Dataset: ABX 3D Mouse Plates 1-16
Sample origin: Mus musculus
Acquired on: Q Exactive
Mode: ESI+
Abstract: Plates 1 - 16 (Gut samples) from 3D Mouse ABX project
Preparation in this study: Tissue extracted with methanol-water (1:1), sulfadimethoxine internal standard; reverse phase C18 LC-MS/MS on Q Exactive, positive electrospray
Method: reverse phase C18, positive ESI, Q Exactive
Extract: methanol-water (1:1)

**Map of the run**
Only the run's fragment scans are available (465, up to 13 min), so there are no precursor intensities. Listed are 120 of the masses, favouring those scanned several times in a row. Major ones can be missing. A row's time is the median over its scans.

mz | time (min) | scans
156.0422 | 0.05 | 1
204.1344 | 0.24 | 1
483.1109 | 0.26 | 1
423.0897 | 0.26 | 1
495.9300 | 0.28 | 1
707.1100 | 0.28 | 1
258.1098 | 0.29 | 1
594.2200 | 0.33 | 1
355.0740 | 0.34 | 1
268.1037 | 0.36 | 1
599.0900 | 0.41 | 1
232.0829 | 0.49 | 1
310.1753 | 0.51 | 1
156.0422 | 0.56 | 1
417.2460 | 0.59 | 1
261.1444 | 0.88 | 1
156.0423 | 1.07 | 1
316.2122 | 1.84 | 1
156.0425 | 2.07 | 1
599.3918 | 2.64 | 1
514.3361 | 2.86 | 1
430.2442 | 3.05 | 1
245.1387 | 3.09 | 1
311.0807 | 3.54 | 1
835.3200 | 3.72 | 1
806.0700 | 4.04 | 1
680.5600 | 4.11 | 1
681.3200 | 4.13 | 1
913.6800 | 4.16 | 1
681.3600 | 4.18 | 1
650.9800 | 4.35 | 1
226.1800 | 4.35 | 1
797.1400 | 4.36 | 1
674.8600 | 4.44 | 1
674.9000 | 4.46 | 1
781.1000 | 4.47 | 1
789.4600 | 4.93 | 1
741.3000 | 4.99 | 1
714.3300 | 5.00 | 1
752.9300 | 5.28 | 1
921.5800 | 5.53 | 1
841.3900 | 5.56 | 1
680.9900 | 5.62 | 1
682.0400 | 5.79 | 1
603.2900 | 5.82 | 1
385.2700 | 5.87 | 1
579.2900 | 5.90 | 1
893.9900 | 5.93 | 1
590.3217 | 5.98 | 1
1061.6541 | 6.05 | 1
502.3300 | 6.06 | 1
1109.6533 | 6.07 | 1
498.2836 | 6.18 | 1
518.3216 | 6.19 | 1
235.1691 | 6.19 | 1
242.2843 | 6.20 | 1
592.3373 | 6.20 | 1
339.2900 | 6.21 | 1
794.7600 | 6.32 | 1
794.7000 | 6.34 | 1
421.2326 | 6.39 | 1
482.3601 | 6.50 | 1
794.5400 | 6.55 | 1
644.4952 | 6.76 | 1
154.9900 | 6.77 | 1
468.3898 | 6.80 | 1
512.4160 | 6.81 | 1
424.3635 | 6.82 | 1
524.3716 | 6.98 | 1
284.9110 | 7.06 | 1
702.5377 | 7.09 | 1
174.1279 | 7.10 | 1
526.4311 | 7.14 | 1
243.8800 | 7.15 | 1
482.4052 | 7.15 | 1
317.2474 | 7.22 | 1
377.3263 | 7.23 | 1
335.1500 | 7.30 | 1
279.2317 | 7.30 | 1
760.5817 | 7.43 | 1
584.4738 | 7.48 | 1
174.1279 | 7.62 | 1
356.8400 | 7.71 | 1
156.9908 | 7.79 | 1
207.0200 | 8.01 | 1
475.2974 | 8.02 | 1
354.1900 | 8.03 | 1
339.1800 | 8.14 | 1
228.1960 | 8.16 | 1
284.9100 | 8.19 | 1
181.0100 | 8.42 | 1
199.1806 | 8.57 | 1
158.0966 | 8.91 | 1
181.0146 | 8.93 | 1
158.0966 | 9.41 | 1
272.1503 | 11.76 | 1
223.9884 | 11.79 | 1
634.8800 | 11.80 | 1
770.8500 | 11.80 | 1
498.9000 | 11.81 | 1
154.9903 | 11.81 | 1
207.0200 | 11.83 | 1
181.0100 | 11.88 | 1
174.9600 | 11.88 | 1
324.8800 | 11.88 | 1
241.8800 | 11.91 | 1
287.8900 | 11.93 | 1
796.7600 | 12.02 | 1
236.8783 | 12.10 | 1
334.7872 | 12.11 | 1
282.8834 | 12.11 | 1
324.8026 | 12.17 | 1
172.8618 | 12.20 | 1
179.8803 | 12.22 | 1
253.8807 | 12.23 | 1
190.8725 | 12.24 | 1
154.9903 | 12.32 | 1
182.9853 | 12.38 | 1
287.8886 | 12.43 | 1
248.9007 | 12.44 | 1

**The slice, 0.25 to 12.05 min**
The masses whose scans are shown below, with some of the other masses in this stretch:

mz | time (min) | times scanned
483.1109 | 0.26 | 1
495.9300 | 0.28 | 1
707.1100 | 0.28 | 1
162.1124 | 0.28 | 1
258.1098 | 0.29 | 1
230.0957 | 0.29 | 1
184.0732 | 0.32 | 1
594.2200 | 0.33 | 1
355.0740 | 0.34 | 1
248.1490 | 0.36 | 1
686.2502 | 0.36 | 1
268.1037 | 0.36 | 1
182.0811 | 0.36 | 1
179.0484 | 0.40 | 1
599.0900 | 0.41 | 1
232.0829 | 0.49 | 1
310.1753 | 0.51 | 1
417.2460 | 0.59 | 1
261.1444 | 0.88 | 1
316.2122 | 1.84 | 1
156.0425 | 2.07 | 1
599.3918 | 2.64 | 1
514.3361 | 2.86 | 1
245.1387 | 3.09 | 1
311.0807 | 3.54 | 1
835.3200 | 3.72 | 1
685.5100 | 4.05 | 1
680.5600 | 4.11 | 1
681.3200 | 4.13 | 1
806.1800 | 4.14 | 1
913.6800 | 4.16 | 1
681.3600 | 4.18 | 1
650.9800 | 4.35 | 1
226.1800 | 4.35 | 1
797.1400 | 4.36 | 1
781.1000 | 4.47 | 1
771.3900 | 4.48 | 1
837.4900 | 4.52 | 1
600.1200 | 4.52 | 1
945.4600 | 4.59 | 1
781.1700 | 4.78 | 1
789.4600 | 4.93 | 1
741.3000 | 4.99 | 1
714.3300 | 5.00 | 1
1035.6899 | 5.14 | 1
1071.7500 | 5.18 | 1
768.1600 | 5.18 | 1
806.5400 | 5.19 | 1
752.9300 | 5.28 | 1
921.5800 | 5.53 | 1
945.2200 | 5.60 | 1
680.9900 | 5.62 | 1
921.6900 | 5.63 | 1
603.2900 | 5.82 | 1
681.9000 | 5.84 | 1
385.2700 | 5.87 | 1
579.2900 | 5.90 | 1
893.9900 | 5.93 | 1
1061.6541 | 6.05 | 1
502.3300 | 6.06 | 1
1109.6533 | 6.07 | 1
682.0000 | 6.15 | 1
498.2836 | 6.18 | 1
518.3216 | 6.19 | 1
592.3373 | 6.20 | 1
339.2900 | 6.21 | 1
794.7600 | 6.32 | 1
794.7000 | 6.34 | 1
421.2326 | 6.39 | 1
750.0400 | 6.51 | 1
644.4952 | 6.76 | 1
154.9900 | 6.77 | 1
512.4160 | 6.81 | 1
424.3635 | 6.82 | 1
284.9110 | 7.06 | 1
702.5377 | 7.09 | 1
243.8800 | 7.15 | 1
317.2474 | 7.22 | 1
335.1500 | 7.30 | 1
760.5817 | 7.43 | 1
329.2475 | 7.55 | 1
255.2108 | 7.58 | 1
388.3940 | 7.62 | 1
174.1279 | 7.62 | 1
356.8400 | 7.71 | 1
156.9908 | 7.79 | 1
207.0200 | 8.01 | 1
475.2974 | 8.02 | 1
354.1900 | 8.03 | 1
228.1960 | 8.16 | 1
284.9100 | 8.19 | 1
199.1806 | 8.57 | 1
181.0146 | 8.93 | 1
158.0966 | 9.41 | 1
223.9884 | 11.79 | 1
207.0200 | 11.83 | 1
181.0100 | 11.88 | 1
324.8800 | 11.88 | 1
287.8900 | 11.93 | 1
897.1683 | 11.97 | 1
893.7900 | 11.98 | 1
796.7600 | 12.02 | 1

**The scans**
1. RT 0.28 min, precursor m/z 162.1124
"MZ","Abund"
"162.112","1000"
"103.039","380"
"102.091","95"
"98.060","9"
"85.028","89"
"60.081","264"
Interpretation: Composition C7H16NO3+; not identified further.
Assigned peaks: m/z 60.081 C3H10N+ | m/z 85.028 C4H5O2+ | m/z 102.091 C5H12NO+ | m/z 103.039 C4H7O3+ | m/z 162.112 C7H16NO3+ precursor

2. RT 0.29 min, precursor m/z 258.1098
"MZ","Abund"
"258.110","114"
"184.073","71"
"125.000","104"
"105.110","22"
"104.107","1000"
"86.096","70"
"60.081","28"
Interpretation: Level 2: Glycero-3-phosphocholine | C8H21NO6P | [M]+ | C[N+](C)(C)CCOP(=O)(O)OCC(O)CO.
Assigned peaks: m/z 60.081 C3H10N+ | m/z 86.096 C5H12N+ | m/z 104.107 C5H14NO+ | m/z 125.000 C2H6O4P+ | m/z 184.073 C5H15NO4P+ | m/z 258.110 C8H21NO6P+ precursor

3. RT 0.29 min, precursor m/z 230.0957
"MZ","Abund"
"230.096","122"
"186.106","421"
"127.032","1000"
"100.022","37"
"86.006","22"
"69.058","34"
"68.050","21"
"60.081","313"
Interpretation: [M+H]+, C9H15N3O2S, C[N+](C)(C)C(Cc1c[nH]c(=S)[nH]1)C(=O)[O-], Ergothioneine [level 2] Stereochemistry is not determined.
Assigned peaks: m/z 60.081 C3H10N+ protonated trimethylamine | m/z 68.050 C4H6N+ | m/z 86.006 C3H4NS+ | m/z 100.022 C4H6NS+ | m/z 127.032 C5H7N2S+ | m/z 186.106 C8H16N3S+ | m/z 230.096 C9H16N3O2S+ precursor

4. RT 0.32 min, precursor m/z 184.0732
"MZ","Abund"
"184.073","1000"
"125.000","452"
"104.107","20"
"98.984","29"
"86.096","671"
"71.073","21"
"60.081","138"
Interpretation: Composition C5H15NO4P+; not identified further.
Assigned peaks: m/z 60.081 C3H10N+ | m/z 86.096 C5H12N+ | m/z 98.984 H4O4P+ | m/z 125.000 C2H6O4P+ | m/z 184.073 C5H15NO4P+ precursor
Candidates for C5H14NO4P [M]+, with the chance of each: 48% Phosphocholine, C[N+](C)(C)CCOP(=O)([O-])O | 52% none of these

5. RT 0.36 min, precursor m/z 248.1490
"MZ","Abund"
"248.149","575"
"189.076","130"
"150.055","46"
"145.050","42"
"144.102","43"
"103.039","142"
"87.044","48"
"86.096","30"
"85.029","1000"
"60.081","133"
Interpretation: [M+H]+ of CAR 4:0;O, C11H21NO5; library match, given at the level the spectrum supports.
Assigned peaks: m/z 60.081 C3H10N+ | m/z 85.029 C4H5O2+ | m/z 103.039 C4H7O3+ | m/z 144.102 C7H14NO2+ | m/z 189.076 C8H13O5+ | m/z 248.149 C11H22NO5+ precursor

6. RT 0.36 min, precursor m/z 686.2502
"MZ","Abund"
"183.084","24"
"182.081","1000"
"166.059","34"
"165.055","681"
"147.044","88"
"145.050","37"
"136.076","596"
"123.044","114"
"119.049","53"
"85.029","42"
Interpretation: Level 4: C27H44NO19+.
Assigned peaks: m/z 85.029 C4H5O2+ | m/z 119.049 C8H7O+ | m/z 123.044 C7H7O2+ | m/z 147.044 C9H7O2+ | m/z 165.055 C9H9O3+ | m/z 182.081 C9H12NO3+

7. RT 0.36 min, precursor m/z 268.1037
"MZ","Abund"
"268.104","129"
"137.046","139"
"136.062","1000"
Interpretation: Adenosine, Nc1ncnc2c1ncn2C1OC(CO)C(O)C1O; C10H13N5O4, [M+H]+. No standard was run.
Assigned peaks: m/z 136.062 C5H6N5+ protonated adenine | m/z 137.046 C5H5N4O+ | m/z 268.104 C10H14N5O4+ precursor
Candidates for C10H13N5O4 [M+H]+, with the chance of each: 92% Adenosine, Nc1ncnc2c1ncn2C1OC(CO)C(O)C1O | 8% none of these

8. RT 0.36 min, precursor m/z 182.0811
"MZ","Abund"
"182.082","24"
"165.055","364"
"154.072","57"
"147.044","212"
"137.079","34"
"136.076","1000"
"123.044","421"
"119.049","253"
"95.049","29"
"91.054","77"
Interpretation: Putatively Tyrosine (C9H11NO3, [M+H]+): NC(Cc1ccc(O)cc1)C(=O)O.
Assigned peaks: m/z 91.054 C7H7+ | m/z 95.049 C6H7O+ | m/z 119.049 C8H7O+ | m/z 123.044 C7H7O2+ | m/z 136.076 C8H10NO+ | m/z 147.044 C9H7O2+ | m/z 165.055 C9H9O3+ | m/z 182.082 C9H12NO3+ precursor

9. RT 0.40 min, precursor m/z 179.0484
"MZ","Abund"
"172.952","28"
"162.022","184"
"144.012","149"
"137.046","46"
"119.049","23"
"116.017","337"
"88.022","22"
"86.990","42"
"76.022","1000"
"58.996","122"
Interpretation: C5H10N2O3S, seen as [M+H]+. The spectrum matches Cys-gly, NC(CS)C(O)=NCC(=O)O (MSI level 2).
Assigned peaks: m/z 58.996 C2H3S+ | m/z 76.022 C2H6NS+ | m/z 86.990 C3H3OS+ | m/z 116.017 C4H6NOS+ | m/z 144.012 C5H6NO2S+ | m/z 162.022 C5H8NO3S+

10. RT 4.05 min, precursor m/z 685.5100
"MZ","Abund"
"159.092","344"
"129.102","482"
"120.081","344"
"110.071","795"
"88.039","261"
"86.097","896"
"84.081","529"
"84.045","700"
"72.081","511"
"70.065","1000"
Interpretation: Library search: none. Formula candidates: C36H69N4O8+ 0.61. Under C36H69N4O8+: fragments: 159.092 C10H11N2+, 129.102 C6H13N2O+, 120.081 C8H10N+, 110.071 C5H8N3+, 88.039 C3H6NO2+, 86.097 C5H12N+, 84.081 C5H10N+, 84.045 C4H6NO+, 72.081 C4H10N+, 70.065 C4H8N+.

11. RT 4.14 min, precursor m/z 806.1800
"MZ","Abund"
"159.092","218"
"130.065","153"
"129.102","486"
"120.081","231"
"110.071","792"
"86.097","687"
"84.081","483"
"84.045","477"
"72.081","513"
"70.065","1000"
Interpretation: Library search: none. Formula: undetermined. Fragments with one fitting formula: 159.092 C10H11N2+, 130.065 C9H8N+, 129.102 C6H13N2O+, 120.081 C8H10N+, 110.071 C5H8N3+, 86.097 C5H12N+, 84.081 C5H10N+, 84.045 C4H6NO+, 72.081 C4H10N+, 70.065 C4H8N+. Possible markers: 159.092 (tryptophan immonium), 130.065 (indole methylene), 120.081 (phenylalanine immonium).

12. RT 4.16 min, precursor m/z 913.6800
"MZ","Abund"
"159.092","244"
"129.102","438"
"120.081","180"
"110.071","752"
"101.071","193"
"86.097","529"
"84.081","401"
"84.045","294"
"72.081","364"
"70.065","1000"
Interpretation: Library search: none. Formula: undetermined. Fragments with one fitting formula: 159.092 C10H11N2+, 129.102 C6H13N2O+, 120.081 C8H10N+, 110.071 C5H8N3+, 101.071 C4H9N2O+, 86.097 C5H12N+, 84.081 C5H10N+, 84.045 C4H6NO+, 72.081 C4H10N+, 70.065 C4H8N+. Possible markers: 159.092 (tryptophan immonium), 120.081 (phenylalanine immonium), 110.071 (histidine immonium).

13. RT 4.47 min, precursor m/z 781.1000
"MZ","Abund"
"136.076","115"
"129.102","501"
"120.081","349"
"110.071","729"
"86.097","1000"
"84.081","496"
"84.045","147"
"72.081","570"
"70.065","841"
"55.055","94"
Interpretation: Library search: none. Formula: undetermined. Fragments with one fitting formula: 136.076 C8H10NO+, 129.102 C6H13N2O+, 120.081 C8H10N+, 110.071 C5H8N3+, 86.097 C5H12N+, 84.081 C5H10N+, 84.045 C4H6NO+, 72.081 C4H10N+, 70.065 C4H8N+, 55.055 C4H7+. Possible markers: 120.081 (phenylalanine immonium), 110.071 (histidine immonium), 86.097 (leucine or isoleucine immonium).

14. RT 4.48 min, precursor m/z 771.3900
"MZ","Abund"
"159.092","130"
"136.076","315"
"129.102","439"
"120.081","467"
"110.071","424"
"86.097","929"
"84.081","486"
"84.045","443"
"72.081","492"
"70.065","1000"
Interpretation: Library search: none. Formula: undetermined. Fragments with one fitting formula: 159.092 C10H11N2+, 136.076 C8H10NO+, 129.102 C6H13N2O+, 120.081 C8H10N+, 110.071 C5H8N3+, 86.097 C5H12N+, 84.081 C5H10N+, 84.045 C4H6NO+, 72.081 C4H10N+, 70.065 C4H8N+. Possible markers: 136.076 (tyrosine immonium), 120.081 (phenylalanine immonium), 110.071 (histidine immonium).

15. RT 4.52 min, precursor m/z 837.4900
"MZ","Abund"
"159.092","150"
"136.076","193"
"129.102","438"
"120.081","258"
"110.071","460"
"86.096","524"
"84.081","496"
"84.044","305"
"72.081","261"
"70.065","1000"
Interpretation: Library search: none. Formula: undetermined. Fragments with one fitting formula: 159.092 C10H11N2+, 136.076 C8H10NO+, 129.102 C6H13N2O+, 120.081 C8H10N+, 110.071 C5H8N3+, 86.096 C5H12N+, 84.081 C5H10N+, 84.044 C4H6NO+, 72.081 C4H10N+, 70.065 C4H8N+. Possible markers: 159.092 (tryptophan immonium), 136.076 (tyrosine immonium), 120.081 (phenylalanine immonium).

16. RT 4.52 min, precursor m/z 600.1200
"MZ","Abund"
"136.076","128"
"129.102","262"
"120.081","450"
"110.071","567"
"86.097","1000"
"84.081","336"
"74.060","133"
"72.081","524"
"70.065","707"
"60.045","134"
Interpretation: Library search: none. Formula: undetermined. Fragments with one fitting formula: 136.076 C8H10NO+, 129.102 C6H13N2O+, 120.081 C8H10N+, 110.071 C5H8N3+, 86.097 C5H12N+, 84.081 C5H10N+, 74.060 C3H8NO+, 72.081 C4H10N+, 70.065 C4H8N+, 60.045 C2H6NO+. Possible markers: 120.081 (phenylalanine immonium), 110.071 (histidine immonium), 86.097 (leucine or isoleucine immonium).

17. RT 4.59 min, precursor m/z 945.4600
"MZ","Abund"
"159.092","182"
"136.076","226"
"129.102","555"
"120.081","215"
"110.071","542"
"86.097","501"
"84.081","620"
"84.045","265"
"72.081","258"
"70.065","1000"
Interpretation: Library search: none. Formula: undetermined. Fragments with one fitting formula: 159.092 C10H11N2+, 136.076 C8H10NO+, 129.102 C6H13N2O+, 120.081 C8H10N+, 110.071 C5H8N3+, 86.097 C5H12N+, 84.081 C5H10N+, 84.045 C4H6NO+, 72.081 C4H10N+, 70.065 C4H8N+. Possible markers: 159.092 (tryptophan immonium), 136.076 (tyrosine immonium), 120.081 (phenylalanine immonium).

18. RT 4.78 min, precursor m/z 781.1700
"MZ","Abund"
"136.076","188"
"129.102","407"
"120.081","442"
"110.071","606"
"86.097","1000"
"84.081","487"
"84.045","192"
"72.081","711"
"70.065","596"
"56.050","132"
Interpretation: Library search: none. Formula: undetermined. Fragments with one fitting formula: 136.076 C8H10NO+, 129.102 C6H13N2O+, 120.081 C8H10N+, 110.071 C5H8N3+, 86.097 C5H12N+, 84.081 C5H10N+, 84.045 C4H6NO+, 72.081 C4H10N+, 70.065 C4H8N+, 56.050 C3H6N+. Possible markers: 136.076 (tyrosine immonium), 120.081 (phenylalanine immonium), 110.071 (histidine immonium).

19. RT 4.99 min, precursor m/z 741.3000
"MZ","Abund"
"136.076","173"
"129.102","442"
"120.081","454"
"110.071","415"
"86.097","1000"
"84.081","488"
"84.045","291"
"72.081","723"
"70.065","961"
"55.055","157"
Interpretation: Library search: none. Formula: undetermined. Fragments with one fitting formula: 136.076 C8H10NO+, 129.102 C6H13N2O+, 120.081 C8H10N+, 110.071 C5H8N3+, 86.097 C5H12N+, 84.081 C5H10N+, 84.045 C4H6NO+, 72.081 C4H10N+, 70.065 C4H8N+, 55.055 C4H7+. Possible markers: 136.076 (tyrosine immonium), 120.081 (phenylalanine immonium), 110.071 (histidine immonium).

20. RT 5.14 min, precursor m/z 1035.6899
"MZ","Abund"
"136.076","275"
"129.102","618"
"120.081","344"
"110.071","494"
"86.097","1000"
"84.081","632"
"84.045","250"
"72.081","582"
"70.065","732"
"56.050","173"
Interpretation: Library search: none. Formula: undetermined. Fragments with one fitting formula: 136.076 C8H10NO+, 129.102 C6H13N2O+, 120.081 C8H10N+, 110.071 C5H8N3+, 86.097 C5H12N+, 84.081 C5H10N+, 84.045 C4H6NO+, 72.081 C4H10N+, 70.065 C4H8N+, 56.050 C3H6N+. Possible markers: 136.076 (tyrosine immonium), 120.081 (phenylalanine immonium), 110.071 (histidine immonium).

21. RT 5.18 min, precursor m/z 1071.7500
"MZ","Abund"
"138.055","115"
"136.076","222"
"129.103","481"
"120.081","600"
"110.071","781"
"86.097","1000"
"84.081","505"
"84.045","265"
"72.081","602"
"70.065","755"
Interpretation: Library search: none. Formula: undetermined. Fragments with one fitting formula: 138.055 C7H8NO2+, 136.076 C8H10NO+, 129.103 C6H13N2O+, 120.081 C8H10N+, 110.071 C5H8N3+, 86.097 C5H12N+, 84.081 C5H10N+, 84.045 C4H6NO+, 72.081 C4H10N+, 70.065 C4H8N+. Possible markers: 136.076 (tyrosine immonium), 120.081 (phenylalanine immonium), 110.071 (histidine immonium).

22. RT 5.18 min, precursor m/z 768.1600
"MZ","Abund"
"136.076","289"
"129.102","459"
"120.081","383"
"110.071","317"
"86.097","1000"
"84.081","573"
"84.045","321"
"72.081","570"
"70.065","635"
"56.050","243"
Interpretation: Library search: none. Formula: undetermined. Fragments with one fitting formula: 136.076 C8H10NO+, 129.102 C6H13N2O+, 120.081 C8H10N+, 110.071 C5H8N3+, 86.097 C5H12N+, 84.081 C5H10N+, 84.045 C4H6NO+, 72.081 C4H10N+, 70.065 C4H8N+, 56.050 C3H6N+. Possible markers: 136.076 (tyrosine immonium), 120.081 (phenylalanine immonium), 110.071 (histidine immonium).

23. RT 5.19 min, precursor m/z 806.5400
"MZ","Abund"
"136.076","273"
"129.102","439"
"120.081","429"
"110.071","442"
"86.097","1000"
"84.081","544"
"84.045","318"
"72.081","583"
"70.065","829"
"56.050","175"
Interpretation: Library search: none. Formula: undetermined. Fragments with one fitting formula: 136.076 C8H10NO+, 129.102 C6H13N2O+, 120.081 C8H10N+, 110.071 C5H8N3+, 86.097 C5H12N+, 84.081 C5H10N+, 84.045 C4H6NO+, 72.081 C4H10N+, 70.065 C4H8N+, 56.050 C3H6N+. Possible markers: 136.076 (tyrosine immonium), 120.081 (phenylalanine immonium), 110.071 (histidine immonium).

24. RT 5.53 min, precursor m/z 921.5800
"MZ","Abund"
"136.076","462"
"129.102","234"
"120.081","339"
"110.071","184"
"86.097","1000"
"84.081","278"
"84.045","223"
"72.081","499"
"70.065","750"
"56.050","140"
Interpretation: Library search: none. Formula: undetermined. Fragments with one fitting formula: 136.076 C8H10NO+, 129.102 C6H13N2O+, 120.081 C8H10N+, 110.071 C5H8N3+, 86.097 C5H12N+, 84.081 C5H10N+, 84.045 C4H6NO+, 72.081 C4H10N+, 70.065 C4H8N+, 56.050 C3H6N+. Possible markers: 136.076 (tyrosine immonium), 120.081 (phenylalanine immonium), 110.071 (histidine immonium).

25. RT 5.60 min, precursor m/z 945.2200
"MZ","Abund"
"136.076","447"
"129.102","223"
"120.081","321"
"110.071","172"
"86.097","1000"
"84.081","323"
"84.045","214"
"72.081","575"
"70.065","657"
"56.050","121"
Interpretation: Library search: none. Formula: undetermined. Fragments with one fitting formula: 136.076 C8H10NO+, 129.102 C6H13N2O+, 120.081 C8H10N+, 110.071 C5H8N3+, 86.097 C5H12N+, 84.081 C5H10N+, 84.045 C4H6NO+, 72.081 C4H10N+, 70.065 C4H8N+, 56.050 C3H6N+. Possible markers: 136.076 (tyrosine immonium), 120.081 (phenylalanine immonium), 110.071 (histidine immonium).

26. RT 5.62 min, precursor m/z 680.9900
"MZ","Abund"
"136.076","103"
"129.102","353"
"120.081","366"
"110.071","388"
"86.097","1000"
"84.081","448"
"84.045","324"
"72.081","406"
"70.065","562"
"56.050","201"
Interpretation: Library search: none. Formula: undetermined. Fragments with one fitting formula: 136.076 C8H10NO+, 129.102 C6H13N2O+, 120.081 C8H10N+, 110.071 C5H8N3+, 86.097 C5H12N+, 84.081 C5H10N+, 84.045 C4H6NO+, 72.081 C4H10N+, 70.065 C4H8N+, 56.050 C3H6N+. Possible markers: 120.081 (phenylalanine immonium), 110.071 (histidine immonium), 86.097 (leucine or isoleucine immonium).

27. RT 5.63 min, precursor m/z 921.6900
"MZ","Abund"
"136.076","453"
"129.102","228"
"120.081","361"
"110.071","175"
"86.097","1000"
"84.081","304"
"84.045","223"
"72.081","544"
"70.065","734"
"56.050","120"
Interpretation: Tentatively the lipid FA 20:4 amide of arginine (C26H44N4O3, [2M+H]+). This ion alone may not settle the call.
Assigned peaks: m/z 56.050 C3H6N+ | m/z 70.065 C4H8N+ | m/z 72.081 C4H10N+ | m/z 84.045 C4H6NO+ | m/z 84.081 C5H10N+ | m/z 86.097 C5H12N+ | m/z 110.071 C5H8N3+ | m/z 120.081 C8H10N+ | m/z 129.102 C6H13N2O+ | m/z 136.076 C8H10NO+

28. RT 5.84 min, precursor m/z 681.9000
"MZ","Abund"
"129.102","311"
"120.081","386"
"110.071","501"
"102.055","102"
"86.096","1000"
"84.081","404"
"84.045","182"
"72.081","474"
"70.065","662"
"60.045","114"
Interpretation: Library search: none. Formula: undetermined. Fragments with one fitting formula: 129.102 C6H13N2O+, 120.081 C8H10N+, 110.071 C5H8N3+, 102.055 C4H8NO2+, 86.096 C5H12N+, 84.081 C5H10N+, 84.045 C4H6NO+, 72.081 C4H10N+, 70.065 C4H8N+, 60.045 C2H6NO+. Possible markers: 120.081 (phenylalanine immonium), 110.071 (histidine immonium), 86.096 (leucine or isoleucine immonium).

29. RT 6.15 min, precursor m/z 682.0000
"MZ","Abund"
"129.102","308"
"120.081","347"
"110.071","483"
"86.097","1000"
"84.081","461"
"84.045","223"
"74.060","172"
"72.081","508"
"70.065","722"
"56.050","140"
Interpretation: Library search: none. Formula: undetermined. Fragments with one fitting formula: 129.102 C6H13N2O+, 120.081 C8H10N+, 110.071 C5H8N3+, 86.097 C5H12N+, 84.081 C5H10N+, 84.045 C4H6NO+, 74.060 C3H8NO+, 72.081 C4H10N+, 70.065 C4H8N+, 56.050 C3H6N+. Possible markers: 120.081 (phenylalanine immonium), 110.071 (histidine immonium), 86.097 (leucine or isoleucine immonium).

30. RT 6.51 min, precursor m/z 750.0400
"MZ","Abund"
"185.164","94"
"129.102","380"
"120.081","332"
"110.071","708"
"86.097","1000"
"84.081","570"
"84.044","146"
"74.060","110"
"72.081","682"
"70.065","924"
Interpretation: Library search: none. Formula: undetermined. Fragments with one fitting formula: 129.102 C6H13N2O+, 120.081 C8H10N+, 110.071 C5H8N3+, 86.097 C5H12N+, 84.081 C5H10N+, 84.044 C4H6NO+, 74.060 C3H8NO+, 72.081 C4H10N+, 70.065 C4H8N+. Possible markers: 120.081 (phenylalanine immonium), 110.071 (histidine immonium), 86.097 (leucine or isoleucine immonium).

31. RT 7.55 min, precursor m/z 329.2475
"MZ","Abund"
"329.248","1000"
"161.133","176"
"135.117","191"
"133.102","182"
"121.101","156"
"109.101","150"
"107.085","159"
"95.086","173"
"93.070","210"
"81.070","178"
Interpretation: Composition C22H33O2+; not identified further.
Assigned peaks: m/z 81.070 C6H9+ | m/z 93.070 C7H9+ | m/z 95.086 C7H11+ | m/z 107.085 C8H11+ | m/z 109.101 C8H13+ | m/z 121.101 C9H13+ | m/z 133.102 C10H13+ | m/z 135.117 C10H15+ | m/z 161.133 C12H17+ | m/z 329.248 C22H33O2+ precursor

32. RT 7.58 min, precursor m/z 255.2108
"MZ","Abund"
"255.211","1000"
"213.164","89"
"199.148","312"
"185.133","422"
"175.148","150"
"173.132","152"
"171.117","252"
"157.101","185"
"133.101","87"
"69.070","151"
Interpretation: Composition C19H27+; not identified further.
Assigned peaks: m/z 69.070 C5H9+ | m/z 133.101 C10H13+ | m/z 157.101 C12H13+ | m/z 171.117 C13H15+ | m/z 173.132 C13H17+ | m/z 175.148 C13H19+ | m/z 185.133 C14H17+ | m/z 199.148 C15H19+ | m/z 213.164 C16H21+ | m/z 255.211 C19H27+ precursor

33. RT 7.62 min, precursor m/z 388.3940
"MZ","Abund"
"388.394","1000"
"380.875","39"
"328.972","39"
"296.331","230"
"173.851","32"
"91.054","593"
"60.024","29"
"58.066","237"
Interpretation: N-Benzyldimethylstearyl ammonium, CCCCCCCCCCCCCCCCCC[N+](C)(C)Cc1ccccc1 or a close isomer (C27H50N, [M]+).
Assigned peaks: m/z 58.066 C3H8N+ | m/z 91.054 C7H7+ | m/z 296.331 C20H42N+ | m/z 388.394 C27H50N+ precursor

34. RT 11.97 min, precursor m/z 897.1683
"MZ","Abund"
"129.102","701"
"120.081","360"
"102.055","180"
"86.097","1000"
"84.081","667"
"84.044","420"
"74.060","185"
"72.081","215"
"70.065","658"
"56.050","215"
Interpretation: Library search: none. Formula: undetermined. Fragments with one fitting formula: 129.102 C6H13N2O+, 120.081 C8H10N+, 102.055 C4H8NO2+, 86.097 C5H12N+, 84.081 C5H10N+, 84.044 C4H6NO+, 74.060 C3H8NO+, 72.081 C4H10N+, 70.065 C4H8N+, 56.050 C3H6N+. Possible markers: 120.081 (phenylalanine immonium), 86.097 (leucine or isoleucine immonium), 84.081 (lysine or pipecolate immonium).

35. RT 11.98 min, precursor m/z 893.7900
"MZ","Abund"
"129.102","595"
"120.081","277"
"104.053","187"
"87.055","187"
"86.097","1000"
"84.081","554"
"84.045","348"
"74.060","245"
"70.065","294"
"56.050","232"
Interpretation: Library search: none. Formula: undetermined. Fragments with one fitting formula: 129.102 C6H13N2O+, 120.081 C8H10N+, 87.055 C3H7N2O+, 86.097 C5H12N+, 84.081 C5H10N+, 84.045 C4H6NO+, 74.060 C3H8NO+, 70.065 C4H8N+, 56.050 C3H6N+. Possible markers: 120.081 (phenylalanine immonium), 86.097 (leucine or isoleucine immonium), 84.081 (lysine or pipecolate immonium).

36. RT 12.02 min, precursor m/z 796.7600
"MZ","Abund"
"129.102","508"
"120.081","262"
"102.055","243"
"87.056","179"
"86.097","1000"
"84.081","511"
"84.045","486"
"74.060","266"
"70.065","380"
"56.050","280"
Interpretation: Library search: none. Formula: undetermined. Fragments with one fitting formula: 129.102 C6H13N2O+, 120.081 C8H10N+, 102.055 C4H8NO2+, 87.056 C3H7N2O+, 86.097 C5H12N+, 84.081 C5H10N+, 84.045 C4H6NO+, 74.060 C3H8NO+, 70.065 C4H8N+, 56.050 C3H6N+. Possible markers: 120.081 (phenylalanine immonium), 86.097 (leucine or isoleucine immonium), 84.081 (lysine or pipecolate immonium).

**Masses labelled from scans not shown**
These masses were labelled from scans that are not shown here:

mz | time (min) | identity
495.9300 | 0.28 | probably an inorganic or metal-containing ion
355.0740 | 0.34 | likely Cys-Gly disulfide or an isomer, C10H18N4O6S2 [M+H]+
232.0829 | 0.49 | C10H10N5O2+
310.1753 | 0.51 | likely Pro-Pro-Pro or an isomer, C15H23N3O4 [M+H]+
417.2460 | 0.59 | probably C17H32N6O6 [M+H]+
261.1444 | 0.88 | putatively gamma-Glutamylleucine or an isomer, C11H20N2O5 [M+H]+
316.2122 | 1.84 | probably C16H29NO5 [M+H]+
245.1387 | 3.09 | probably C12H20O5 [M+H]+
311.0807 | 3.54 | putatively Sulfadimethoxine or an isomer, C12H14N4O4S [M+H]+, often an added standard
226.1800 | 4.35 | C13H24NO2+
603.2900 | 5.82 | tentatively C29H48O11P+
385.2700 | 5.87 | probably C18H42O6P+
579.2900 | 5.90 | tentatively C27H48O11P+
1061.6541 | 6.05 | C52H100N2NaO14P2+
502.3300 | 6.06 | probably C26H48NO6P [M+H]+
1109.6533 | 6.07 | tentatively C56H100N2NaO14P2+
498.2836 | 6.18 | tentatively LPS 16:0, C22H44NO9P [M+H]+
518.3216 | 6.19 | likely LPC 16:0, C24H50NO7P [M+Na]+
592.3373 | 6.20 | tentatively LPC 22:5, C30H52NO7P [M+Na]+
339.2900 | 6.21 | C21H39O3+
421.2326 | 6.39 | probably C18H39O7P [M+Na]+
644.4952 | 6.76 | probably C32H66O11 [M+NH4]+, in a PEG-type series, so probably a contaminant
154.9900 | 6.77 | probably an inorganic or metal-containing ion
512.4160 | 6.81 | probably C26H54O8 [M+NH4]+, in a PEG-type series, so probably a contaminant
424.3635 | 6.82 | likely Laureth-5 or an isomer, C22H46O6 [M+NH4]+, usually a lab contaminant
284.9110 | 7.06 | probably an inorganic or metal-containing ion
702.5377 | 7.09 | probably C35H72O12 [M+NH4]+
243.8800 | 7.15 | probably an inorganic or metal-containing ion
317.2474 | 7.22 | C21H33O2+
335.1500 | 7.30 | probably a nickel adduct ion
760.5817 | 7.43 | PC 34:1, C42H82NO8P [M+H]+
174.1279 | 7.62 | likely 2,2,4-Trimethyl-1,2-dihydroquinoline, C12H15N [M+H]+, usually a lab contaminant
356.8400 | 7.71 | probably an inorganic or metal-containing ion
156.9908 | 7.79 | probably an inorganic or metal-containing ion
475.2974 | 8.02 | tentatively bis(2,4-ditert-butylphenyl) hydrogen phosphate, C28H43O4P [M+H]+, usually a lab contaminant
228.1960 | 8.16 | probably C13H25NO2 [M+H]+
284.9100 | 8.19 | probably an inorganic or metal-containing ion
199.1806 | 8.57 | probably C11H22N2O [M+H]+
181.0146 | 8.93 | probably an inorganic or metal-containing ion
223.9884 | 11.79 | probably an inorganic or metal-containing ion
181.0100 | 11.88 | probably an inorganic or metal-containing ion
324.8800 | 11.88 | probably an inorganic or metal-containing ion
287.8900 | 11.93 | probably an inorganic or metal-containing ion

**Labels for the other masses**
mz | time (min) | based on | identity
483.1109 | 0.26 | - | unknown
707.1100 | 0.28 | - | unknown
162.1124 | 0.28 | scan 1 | C7H16NO3+
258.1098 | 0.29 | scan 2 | putatively Glycero-3-phosphocholine, C8H21NO6P [M]+
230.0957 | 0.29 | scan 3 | putatively Ergothioneine, C9H15N3O2S [M+H]+
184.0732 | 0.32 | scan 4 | C5H15NO4P+
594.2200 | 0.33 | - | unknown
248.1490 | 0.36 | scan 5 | putatively CAR 4:0;O, C11H21NO5 [M+H]+
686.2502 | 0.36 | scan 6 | C27H44NO19+
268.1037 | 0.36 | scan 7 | Adenosine, C10H13N5O4 [M+H]+
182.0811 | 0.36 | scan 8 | putatively Tyrosine, C9H11NO3 [M+H]+
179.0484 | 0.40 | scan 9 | putatively Cys-gly, C5H10N2O3S [M+H]+
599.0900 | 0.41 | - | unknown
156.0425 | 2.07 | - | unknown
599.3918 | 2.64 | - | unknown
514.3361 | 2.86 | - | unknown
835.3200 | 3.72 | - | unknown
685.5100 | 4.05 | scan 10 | unknown
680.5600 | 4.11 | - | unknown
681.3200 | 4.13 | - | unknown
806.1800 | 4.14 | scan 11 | unknown
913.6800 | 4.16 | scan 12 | unknown
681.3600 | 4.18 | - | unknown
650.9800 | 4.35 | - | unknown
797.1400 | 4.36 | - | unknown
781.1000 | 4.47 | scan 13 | unknown
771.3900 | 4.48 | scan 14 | unknown
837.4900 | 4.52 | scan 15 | unknown
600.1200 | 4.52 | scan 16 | unknown
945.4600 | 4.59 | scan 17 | unknown
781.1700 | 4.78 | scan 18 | unknown
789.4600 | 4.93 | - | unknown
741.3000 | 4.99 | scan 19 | unknown
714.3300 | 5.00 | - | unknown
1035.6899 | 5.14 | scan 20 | unknown
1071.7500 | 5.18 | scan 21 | unknown
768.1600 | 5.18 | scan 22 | unknown
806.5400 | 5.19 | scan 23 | unknown
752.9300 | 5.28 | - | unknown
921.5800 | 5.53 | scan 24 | unknown
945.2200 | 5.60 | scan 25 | unknown
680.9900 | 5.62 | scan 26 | unknown
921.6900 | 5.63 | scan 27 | tentatively FA 20:4 amide of arginine, C26H44N4O3 [2M+H]+
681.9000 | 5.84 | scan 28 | unknown
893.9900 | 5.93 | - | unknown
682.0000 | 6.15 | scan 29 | unknown
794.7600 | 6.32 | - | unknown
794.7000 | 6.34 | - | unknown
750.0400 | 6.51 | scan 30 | unknown
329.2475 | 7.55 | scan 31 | C22H33O2+
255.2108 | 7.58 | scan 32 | C19H27+
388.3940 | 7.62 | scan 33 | N-Benzyldimethylstearyl ammonium or an isomer, C27H50N [M]+, usually a lab contaminant
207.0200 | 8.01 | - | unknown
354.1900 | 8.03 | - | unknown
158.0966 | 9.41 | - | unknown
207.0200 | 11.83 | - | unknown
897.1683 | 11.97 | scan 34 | unknown
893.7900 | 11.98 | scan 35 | unknown
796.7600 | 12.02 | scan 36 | unknown